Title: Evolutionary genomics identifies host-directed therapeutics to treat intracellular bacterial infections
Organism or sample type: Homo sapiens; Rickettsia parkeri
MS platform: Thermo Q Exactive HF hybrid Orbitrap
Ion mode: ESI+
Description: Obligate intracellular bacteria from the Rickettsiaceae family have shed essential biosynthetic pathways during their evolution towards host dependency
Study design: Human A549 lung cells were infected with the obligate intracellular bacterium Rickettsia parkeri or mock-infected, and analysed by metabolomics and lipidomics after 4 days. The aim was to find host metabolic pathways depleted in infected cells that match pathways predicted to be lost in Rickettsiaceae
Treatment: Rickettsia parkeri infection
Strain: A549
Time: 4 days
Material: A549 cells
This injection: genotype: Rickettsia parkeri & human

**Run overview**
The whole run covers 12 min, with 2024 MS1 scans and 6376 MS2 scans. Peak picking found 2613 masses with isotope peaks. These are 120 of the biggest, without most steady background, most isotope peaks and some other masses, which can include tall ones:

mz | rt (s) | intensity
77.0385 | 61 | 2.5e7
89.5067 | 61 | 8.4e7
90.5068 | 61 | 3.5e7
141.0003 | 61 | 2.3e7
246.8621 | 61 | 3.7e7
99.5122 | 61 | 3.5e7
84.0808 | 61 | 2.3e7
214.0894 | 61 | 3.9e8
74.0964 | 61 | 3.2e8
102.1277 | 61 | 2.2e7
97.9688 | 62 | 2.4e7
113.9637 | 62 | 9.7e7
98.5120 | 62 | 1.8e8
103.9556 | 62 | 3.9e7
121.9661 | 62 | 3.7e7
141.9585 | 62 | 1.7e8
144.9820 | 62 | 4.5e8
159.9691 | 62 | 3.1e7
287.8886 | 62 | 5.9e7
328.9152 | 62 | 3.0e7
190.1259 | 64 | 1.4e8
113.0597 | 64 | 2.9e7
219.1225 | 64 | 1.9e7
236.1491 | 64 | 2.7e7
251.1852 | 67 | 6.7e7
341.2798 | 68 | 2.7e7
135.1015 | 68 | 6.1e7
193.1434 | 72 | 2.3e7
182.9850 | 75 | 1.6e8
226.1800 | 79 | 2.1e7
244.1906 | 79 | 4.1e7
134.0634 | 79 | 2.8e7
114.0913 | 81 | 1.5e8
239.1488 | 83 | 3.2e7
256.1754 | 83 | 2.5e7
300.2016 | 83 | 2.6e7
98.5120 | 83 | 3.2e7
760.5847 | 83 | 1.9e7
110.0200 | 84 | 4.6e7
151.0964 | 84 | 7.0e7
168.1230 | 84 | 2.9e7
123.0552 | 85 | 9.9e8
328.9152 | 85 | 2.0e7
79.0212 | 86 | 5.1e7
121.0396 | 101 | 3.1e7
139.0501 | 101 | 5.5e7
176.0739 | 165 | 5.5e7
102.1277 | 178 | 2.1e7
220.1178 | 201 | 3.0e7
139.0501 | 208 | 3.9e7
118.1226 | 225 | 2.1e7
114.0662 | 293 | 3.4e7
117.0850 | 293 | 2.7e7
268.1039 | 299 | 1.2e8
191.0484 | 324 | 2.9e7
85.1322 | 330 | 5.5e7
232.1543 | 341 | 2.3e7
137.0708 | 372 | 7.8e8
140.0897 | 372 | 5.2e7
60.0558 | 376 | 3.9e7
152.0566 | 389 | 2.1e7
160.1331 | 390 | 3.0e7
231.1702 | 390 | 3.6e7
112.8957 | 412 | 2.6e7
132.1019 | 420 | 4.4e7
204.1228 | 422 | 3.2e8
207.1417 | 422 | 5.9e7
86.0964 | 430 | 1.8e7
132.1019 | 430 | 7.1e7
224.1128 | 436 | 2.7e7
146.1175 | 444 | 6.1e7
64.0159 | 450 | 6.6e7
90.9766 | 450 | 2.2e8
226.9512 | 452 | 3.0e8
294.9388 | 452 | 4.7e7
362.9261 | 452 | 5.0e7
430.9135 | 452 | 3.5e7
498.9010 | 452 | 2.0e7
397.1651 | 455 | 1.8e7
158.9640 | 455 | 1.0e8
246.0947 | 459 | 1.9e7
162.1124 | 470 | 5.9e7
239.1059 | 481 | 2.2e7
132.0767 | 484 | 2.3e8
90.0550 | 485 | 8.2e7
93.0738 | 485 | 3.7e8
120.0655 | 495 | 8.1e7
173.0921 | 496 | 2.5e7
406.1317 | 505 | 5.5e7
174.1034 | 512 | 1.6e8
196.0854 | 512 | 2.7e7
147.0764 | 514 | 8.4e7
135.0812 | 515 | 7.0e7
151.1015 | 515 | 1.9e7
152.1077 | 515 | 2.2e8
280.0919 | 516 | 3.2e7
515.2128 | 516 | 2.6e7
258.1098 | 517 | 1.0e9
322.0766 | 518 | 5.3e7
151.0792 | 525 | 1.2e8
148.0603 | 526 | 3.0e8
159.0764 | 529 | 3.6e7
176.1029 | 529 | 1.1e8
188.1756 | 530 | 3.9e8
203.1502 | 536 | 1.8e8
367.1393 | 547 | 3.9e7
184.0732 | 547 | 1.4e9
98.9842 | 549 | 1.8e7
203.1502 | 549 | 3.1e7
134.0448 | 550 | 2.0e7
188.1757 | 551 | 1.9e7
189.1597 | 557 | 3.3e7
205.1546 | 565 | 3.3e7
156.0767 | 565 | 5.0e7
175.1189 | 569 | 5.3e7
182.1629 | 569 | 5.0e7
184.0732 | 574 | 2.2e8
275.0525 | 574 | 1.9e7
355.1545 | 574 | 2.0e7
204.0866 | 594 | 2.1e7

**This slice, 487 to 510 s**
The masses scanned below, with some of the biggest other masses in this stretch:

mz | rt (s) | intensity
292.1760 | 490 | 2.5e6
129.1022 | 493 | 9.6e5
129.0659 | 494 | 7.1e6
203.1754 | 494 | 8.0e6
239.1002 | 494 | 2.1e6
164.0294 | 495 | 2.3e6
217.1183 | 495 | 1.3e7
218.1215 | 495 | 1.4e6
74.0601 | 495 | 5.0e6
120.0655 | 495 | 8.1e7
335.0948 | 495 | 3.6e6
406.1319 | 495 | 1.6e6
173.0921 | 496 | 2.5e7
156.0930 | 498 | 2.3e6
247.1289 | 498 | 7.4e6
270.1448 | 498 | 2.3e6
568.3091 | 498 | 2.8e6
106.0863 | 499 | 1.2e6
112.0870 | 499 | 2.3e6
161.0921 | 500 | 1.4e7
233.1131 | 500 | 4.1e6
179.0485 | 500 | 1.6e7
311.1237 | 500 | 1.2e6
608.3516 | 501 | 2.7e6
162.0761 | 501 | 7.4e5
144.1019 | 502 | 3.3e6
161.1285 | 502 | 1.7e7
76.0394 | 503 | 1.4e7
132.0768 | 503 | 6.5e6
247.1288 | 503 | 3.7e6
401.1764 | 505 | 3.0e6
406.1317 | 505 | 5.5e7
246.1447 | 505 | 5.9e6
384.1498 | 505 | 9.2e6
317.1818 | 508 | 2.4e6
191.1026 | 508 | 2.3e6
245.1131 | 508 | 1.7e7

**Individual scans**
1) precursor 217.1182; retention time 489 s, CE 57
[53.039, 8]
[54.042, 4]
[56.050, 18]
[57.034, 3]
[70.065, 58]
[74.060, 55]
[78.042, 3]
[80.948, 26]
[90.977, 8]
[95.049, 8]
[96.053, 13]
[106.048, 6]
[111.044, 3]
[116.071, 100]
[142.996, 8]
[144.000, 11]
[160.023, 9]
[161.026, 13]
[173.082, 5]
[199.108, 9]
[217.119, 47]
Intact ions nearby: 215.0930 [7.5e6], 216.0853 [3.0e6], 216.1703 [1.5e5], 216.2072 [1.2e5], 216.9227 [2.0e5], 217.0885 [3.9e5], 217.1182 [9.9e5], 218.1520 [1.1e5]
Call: Tentatively H-thr-pro-oh, CC(O)C(N)C(=O)N1CCCC1C(=O)O or a related isomer (C9H16N2O4, [M+H]+). Estimated probability 0.65. Class: Carboxylic acids and derivatives.
Assigned peaks: 217.119 C9H17N2O4+ precursor | 199.108 C9H15N2O3+ (loss of H2O) | 173.082 C8H13O4+ (loss of CH4N2) | 116.071 C5H10NO2+ | 95.049 C6H7O+ | 74.060 C3H8NO+ | 70.065 C4H8N+ | 56.050 C3H6N+ | 53.039 C4H5+

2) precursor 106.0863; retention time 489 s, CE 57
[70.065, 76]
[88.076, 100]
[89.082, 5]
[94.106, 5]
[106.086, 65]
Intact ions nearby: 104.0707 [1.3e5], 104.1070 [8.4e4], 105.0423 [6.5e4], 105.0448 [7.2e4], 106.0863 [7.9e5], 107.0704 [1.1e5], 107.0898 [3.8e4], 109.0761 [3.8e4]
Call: Likely Diethanolamine, OCCNCCO or a close isomer (C4H11NO2, [M+H]+). Estimated probability 0.87. Class: Organonitrogen compounds.
Assigned peaks: 106.086 C4H12NO2+ precursor | 88.076 C4H10NO+ (loss of H2O) | 70.065 C4H8N+ (loss of 2 H2O)
Possible structures for C4H11NO2 [M+H]+ (probability): Diethanolamine, OCCNCCO: 46% | none of these: 54%

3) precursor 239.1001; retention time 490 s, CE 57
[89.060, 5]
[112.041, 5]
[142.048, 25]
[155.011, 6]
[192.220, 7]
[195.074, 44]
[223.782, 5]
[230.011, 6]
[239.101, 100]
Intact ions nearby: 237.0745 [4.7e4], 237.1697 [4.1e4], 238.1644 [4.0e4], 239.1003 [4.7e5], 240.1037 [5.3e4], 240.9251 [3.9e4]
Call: Appears at about the same time as scan 1, and the two masses fit one molecule, C9H16N2O4, as [M+H]+ there and [M+Na]+ here. The ion is then C9H16N2NaO4+.
Assigned peaks: 239.101 C9H16N2NaO4+ precursor | 195.074 C7H12N2NaO3+ (loss of C2H4O) | 142.048 C4H9NNaO3+ (loss of C5H7NO) | 89.060 C4H9O2+
Possible structures for C9H16N2O4 [M+Na]+ (probability): H-thr-pro-oh, CC(O)C(N)C(=O)N1CCCC1C(=O)O: 40% | prolylthreonine, CC(O)C(NC(=O)C1CCCN1)C(=O)O: 6% | none of these: 54%

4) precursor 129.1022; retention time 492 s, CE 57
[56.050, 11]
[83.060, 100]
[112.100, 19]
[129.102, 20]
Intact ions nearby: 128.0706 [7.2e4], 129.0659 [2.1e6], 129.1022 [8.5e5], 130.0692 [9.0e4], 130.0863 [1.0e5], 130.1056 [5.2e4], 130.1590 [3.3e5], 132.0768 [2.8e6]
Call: Ion C6H13N2O+, likely [M+H]+ of C6H12N2O; structure open. Estimated probability 0.83. The spectrum may be mixed.
Assigned peaks: 129.102 C6H13N2O+ precursor | 83.060 C4H7N2+ (loss of C2H6O) | 56.050 C3H6N+ (loss of C3H7NO)

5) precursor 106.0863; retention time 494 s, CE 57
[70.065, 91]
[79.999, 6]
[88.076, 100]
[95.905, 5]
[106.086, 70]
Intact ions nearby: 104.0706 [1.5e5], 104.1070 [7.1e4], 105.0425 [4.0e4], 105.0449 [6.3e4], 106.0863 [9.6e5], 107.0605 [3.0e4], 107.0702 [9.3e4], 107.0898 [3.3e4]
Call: Ion C4H12NO2+, likely [M+H]+ of C4H11NO2; structure open. Estimated probability 0.90.
Assigned peaks: 106.086 C4H12NO2+ precursor | 88.076 C4H10NO+ (loss of H2O) | 70.065 C4H8N+ (loss of 2 H2O)
Possible structures for C4H11NO2 [M+H]+ (probability): Diethanolamine, OCCNCCO: 38% | none of these: 62%

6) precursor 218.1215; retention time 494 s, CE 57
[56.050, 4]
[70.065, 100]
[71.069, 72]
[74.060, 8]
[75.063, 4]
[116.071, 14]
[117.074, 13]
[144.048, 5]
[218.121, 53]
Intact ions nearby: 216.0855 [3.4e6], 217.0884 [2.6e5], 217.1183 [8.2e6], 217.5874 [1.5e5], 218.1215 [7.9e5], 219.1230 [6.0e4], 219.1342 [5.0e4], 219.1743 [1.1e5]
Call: Ion C9H17N2O4+, likely [M+H]+ of C9H16N2O4; structure open. Estimated probability 0.93. Class: Carboxylic acids and derivatives. The selected precursor is its M+1 isotope peak.

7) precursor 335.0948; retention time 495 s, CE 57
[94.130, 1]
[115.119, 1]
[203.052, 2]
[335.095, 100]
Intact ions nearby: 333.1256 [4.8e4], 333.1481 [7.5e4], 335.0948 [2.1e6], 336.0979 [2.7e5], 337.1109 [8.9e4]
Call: Ion C11H20NaO10+, likely [M+Na]+ of C11H20O10; structure open. Estimated probability 0.72.
Assigned peaks: 335.095 C11H20NaO10+ precursor | 203.052 C6H12NaO6+
Possible structures for C11H20O10 [M+Na]+ (probability): Vicianose, OC1COC(OCC2OC(O)C(O)C(O)C2O)C(O)C1O: 25% | Glcp-(1<->1)-Xylp, OCC1OC(OC2OCC(O)C(O)C2O)C(O)C(O)C1O: 3% | none of these: 72%

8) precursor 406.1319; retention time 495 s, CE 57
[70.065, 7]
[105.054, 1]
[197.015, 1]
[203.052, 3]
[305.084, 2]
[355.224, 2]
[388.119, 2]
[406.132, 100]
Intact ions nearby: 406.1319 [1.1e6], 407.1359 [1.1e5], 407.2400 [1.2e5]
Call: Likely Gal.beta.1-4GlcNAc, CC(=O)NC1C(O)OC(CO)C(OC2OC(CO)C(O)C(O)C2O)C1O or a close isomer (C14H25NO11, [M+Na]+). Estimated probability 0.87.
Assigned peaks: 406.132 C14H25NNaO11+ precursor | 305.084 C10H18NaO9+ | 203.052 C6H12NaO6+ | 105.054 C4H9O3+ | 70.065 C4H8N+
Possible structures for C14H25NO11 [M+Na]+ (probability): Gal.beta.1-4GlcNAc, CC(=O)NC1C(O)OC(CO)C(OC2OC(CO)C(O)C(O)C2O)C1O: 36% | beta-Galf-(1->4)-GlcpNAc, CC(=O)NC1C(O)OC(CO)C(OC2OC(C(O)CO)C(O)C2O)C1O: 12% | beta-Galp-(1->6)-GlcNAcp, CC(=O)NC1C(O)OC(COC2OC(CO)C(O)C(O)C2O)C(O)C1O: 8% | Glycan Lacto-N-biose, CC(=O)NC1C(O)OC(CO)C(O)C1OC1OC(CO)C(O)C(O)C1O: 7% | CC(=O)NC1C(O)OC(COC2OC(C(O)CO)C(O)C2O)C(O)C1O: 6% | none of these: 31%

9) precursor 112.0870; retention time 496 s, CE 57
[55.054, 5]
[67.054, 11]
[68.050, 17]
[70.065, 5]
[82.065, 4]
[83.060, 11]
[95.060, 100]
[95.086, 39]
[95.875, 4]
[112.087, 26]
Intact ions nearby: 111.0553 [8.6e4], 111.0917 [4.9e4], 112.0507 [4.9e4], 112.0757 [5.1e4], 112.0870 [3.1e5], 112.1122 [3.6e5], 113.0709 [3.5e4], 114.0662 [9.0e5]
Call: Likely Histamine, NCCc1c[nH]cn1 (C5H9N3, [M+H]+). Estimated probability 0.81. The spectrum may be mixed.
Assigned peaks: 112.087 C5H10N3+ precursor | 95.060 C5H7N2+ (loss of NH3) | 83.060 C4H7N2+ (loss of CH3N) | 70.065 C4H8N+ (loss of CH2N2) | 68.050 C4H6N+ (loss of CH4N2) | 55.054 C4H7+ (loss of CH3N3)
Possible structures for C5H9N3 [M+H]+ (probability): Histamine, NCCc1c[nH]cn1: 81% | none of these: 19%

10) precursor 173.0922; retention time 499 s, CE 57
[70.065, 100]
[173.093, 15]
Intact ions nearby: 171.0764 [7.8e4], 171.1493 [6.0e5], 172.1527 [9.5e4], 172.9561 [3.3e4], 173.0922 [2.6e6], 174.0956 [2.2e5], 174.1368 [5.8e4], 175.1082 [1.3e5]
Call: Tentatively Glycyl-L-proline, NCC(=O)N1CCCC1C(=O)O or a related isomer (C7H12N2O3, [M+H]+). Estimated probability 0.54. Class: Carboxylic acids and derivatives. This scan alone may not settle the call.
Assigned peaks: 173.093 C7H13N2O3+ precursor | 70.065 C4H8N+

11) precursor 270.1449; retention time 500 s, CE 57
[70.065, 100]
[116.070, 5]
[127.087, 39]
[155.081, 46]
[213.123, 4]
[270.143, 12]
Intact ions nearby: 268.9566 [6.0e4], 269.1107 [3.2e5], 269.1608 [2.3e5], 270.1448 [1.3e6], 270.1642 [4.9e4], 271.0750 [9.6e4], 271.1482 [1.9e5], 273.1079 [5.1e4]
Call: Likely Gly-Pro-Pro, NCC(=O)N1CCCC1C(=O)N1CCCC1C(=O)O or a close isomer (C12H19N3O4, [M+H]+). Estimated probability 0.81. Class: Polypeptides.
Assigned peaks: 270.143 C12H20N3O4+ precursor | 155.081 C7H11N2O2+ | 127.087 C6H11N2O+ | 116.070 C5H10NO2+ | 70.065 C4H8N+

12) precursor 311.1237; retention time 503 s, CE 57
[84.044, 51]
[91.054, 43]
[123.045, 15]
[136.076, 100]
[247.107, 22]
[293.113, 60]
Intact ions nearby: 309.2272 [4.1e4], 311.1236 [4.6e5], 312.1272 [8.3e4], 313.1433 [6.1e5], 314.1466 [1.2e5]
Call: Likely alpha-Glutamyl-Tyrosine, NC(CCC(=O)O)C(=O)NC(Cc1ccc(O)cc1)C(=O)O or a close isomer (C14H18N2O6, [M+H]+). Estimated probability 0.87.
Assigned peaks: 293.113 C14H17N2O5+ (loss of H2O) | 247.107 C13H15N2O3+ (loss of CH2O2 + H2O) | 136.076 C8H10NO+ | 123.045 C7H7O2+ | 91.054 C7H7+ | 84.044 C4H6NO+

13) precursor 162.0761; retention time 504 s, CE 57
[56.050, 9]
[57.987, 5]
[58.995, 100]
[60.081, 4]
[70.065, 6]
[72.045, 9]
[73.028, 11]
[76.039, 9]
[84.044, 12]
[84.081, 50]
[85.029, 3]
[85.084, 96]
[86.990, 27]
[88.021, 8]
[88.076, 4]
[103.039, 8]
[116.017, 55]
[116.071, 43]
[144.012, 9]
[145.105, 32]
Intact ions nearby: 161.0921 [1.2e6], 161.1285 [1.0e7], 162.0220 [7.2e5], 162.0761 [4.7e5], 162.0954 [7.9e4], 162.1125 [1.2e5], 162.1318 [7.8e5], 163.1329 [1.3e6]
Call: The ion is C6H12NO4+. This scan alone may not settle the call. Some main peaks are unassigned, so the spectrum may be mixed. The spectrum may be mixed.

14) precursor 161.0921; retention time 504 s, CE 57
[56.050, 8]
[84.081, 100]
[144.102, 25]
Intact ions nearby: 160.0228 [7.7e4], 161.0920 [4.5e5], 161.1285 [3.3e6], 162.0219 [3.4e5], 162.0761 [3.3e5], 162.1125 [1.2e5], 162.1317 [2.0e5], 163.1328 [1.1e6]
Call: Tentatively alanyl-L-alanine, CC(N)C(=O)NC(C)C(=O)O or a related isomer (C6H12N2O3, [M+H]+). Estimated probability 0.57. The spectrum may be mixed.
Assigned peaks: 84.081 C5H10N+ (loss of CH3NO3) | 56.050 C3H6N+
Possible structures for C6H12N2O3 [M+H]+ (probability): alanyl-L-alanine, CC(N)C(=O)NC(C)C(=O)O: 48% | none of these: 52%

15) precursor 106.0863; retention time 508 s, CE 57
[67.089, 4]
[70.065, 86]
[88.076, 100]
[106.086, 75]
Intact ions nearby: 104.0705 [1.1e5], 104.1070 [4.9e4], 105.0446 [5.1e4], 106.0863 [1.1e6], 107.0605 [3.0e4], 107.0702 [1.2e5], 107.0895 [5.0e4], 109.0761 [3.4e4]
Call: Ion C4H12NO2+, likely [M+H]+ of C4H11NO2; structure open. Estimated probability 0.81.
Assigned peaks: 106.086 C4H12NO2+ precursor | 88.076 C4H10NO+ (loss of H2O) | 70.065 C4H8N+ (loss of 2 H2O)
Possible structures for C4H11NO2 [M+H]+ (probability): Diethanolamine, OCCNCCO: 32% | 1-[hydroxy(methyl)amino]propan-2-ol, CC(O)CN(C)O: 8% | 1-aminobutane-1,3-diol, CC(O)CC(N)O: 7% | none of these: 53%

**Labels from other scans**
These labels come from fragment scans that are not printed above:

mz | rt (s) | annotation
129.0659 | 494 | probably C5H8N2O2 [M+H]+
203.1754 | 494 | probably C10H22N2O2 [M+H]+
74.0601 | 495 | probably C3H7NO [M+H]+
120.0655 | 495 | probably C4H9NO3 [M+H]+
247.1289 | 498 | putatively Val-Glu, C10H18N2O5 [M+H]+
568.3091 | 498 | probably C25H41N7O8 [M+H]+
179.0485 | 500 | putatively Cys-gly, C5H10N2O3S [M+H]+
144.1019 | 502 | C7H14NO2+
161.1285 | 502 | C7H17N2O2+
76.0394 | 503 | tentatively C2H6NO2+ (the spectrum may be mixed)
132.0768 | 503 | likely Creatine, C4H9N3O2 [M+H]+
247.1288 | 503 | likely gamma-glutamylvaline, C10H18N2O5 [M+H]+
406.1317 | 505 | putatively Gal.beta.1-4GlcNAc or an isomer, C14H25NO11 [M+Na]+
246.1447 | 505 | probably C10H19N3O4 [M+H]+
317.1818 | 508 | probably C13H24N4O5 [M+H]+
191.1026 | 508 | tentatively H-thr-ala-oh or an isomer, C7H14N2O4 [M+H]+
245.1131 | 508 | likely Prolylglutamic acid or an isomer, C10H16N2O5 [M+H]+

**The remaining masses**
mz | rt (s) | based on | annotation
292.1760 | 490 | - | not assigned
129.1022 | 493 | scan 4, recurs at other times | probably C6H12N2O [M+H]+ (the spectrum may be mixed) (perhaps background, or a peak's tail)
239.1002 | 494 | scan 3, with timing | probably [M+Na]+ of the molecule that gives 217.1183 (tentatively H-thr-pro-oh or an isomer)
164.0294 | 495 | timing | probably [M+2Na-H]+ of the molecule that gives 120.0655 (C4H9NO3)
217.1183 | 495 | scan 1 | tentatively H-thr-pro-oh or an isomer, C9H16N2O4 [M+H]+
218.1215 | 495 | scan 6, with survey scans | probably an isotope peak of 217.1183
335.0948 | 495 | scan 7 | probably C11H20O10 [M+Na]+
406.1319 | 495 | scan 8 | likely Gal.beta.1-4GlcNAc or an isomer, C14H25NO11 [M+Na]+
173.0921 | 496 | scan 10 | tentatively Glycyl-L-proline or an isomer, C7H12N2O3 [M+H]+
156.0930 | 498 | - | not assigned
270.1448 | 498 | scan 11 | likely Gly-Pro-Pro or an isomer, C12H19N3O4 [M+H]+
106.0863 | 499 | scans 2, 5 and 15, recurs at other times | likely Diethanolamine or an isomer, C4H11NO2 [M+H]+, usually a lab contaminant (perhaps background, or a peak's tail)
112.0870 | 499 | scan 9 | likely Histamine, C5H9N3 [M+H]+ (the spectrum may be mixed)
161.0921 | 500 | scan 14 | tentatively alanyl-L-alanine or an isomer, C6H12N2O3 [M+H]+ (the spectrum may be mixed)
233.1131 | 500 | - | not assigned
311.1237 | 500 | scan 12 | likely alpha-Glutamyl-Tyrosine or an isomer, C14H18N2O6 [M+H]+
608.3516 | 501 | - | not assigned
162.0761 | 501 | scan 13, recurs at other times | probably C6H12NO4+ (the spectrum may be mixed) (perhaps background, or a peak's tail)
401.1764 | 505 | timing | probably [M+NH4]+ of the molecule that gives 406.1317 (putatively Gal.beta.1-4GlcNAc or an isomer)
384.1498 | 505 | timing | probably [M+H]+ of the molecule that gives 406.1317 (putatively Gal.beta.1-4GlcNAc or an isomer)

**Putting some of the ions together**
- At 495 s, 2 masses probably come from one molecule, tentatively H-thr-pro-oh or an isomer (C9H16N2O4): 217.1183 [M+H]+ and 239.1002 [M+Na]+.
- At 495 s, 2 masses probably come from one molecule, C4H9NO3: 120.0655 [M+H]+ and 164.0294 [M+2Na-H]+.
- At 505 s, 3 masses probably come from one molecule, putatively Gal.beta.1-4GlcNAc or an isomer (C14H25NO11): 406.1317 [M+Na]+, 384.1498 [M+H]+ and 401.1764 [M+NH4]+.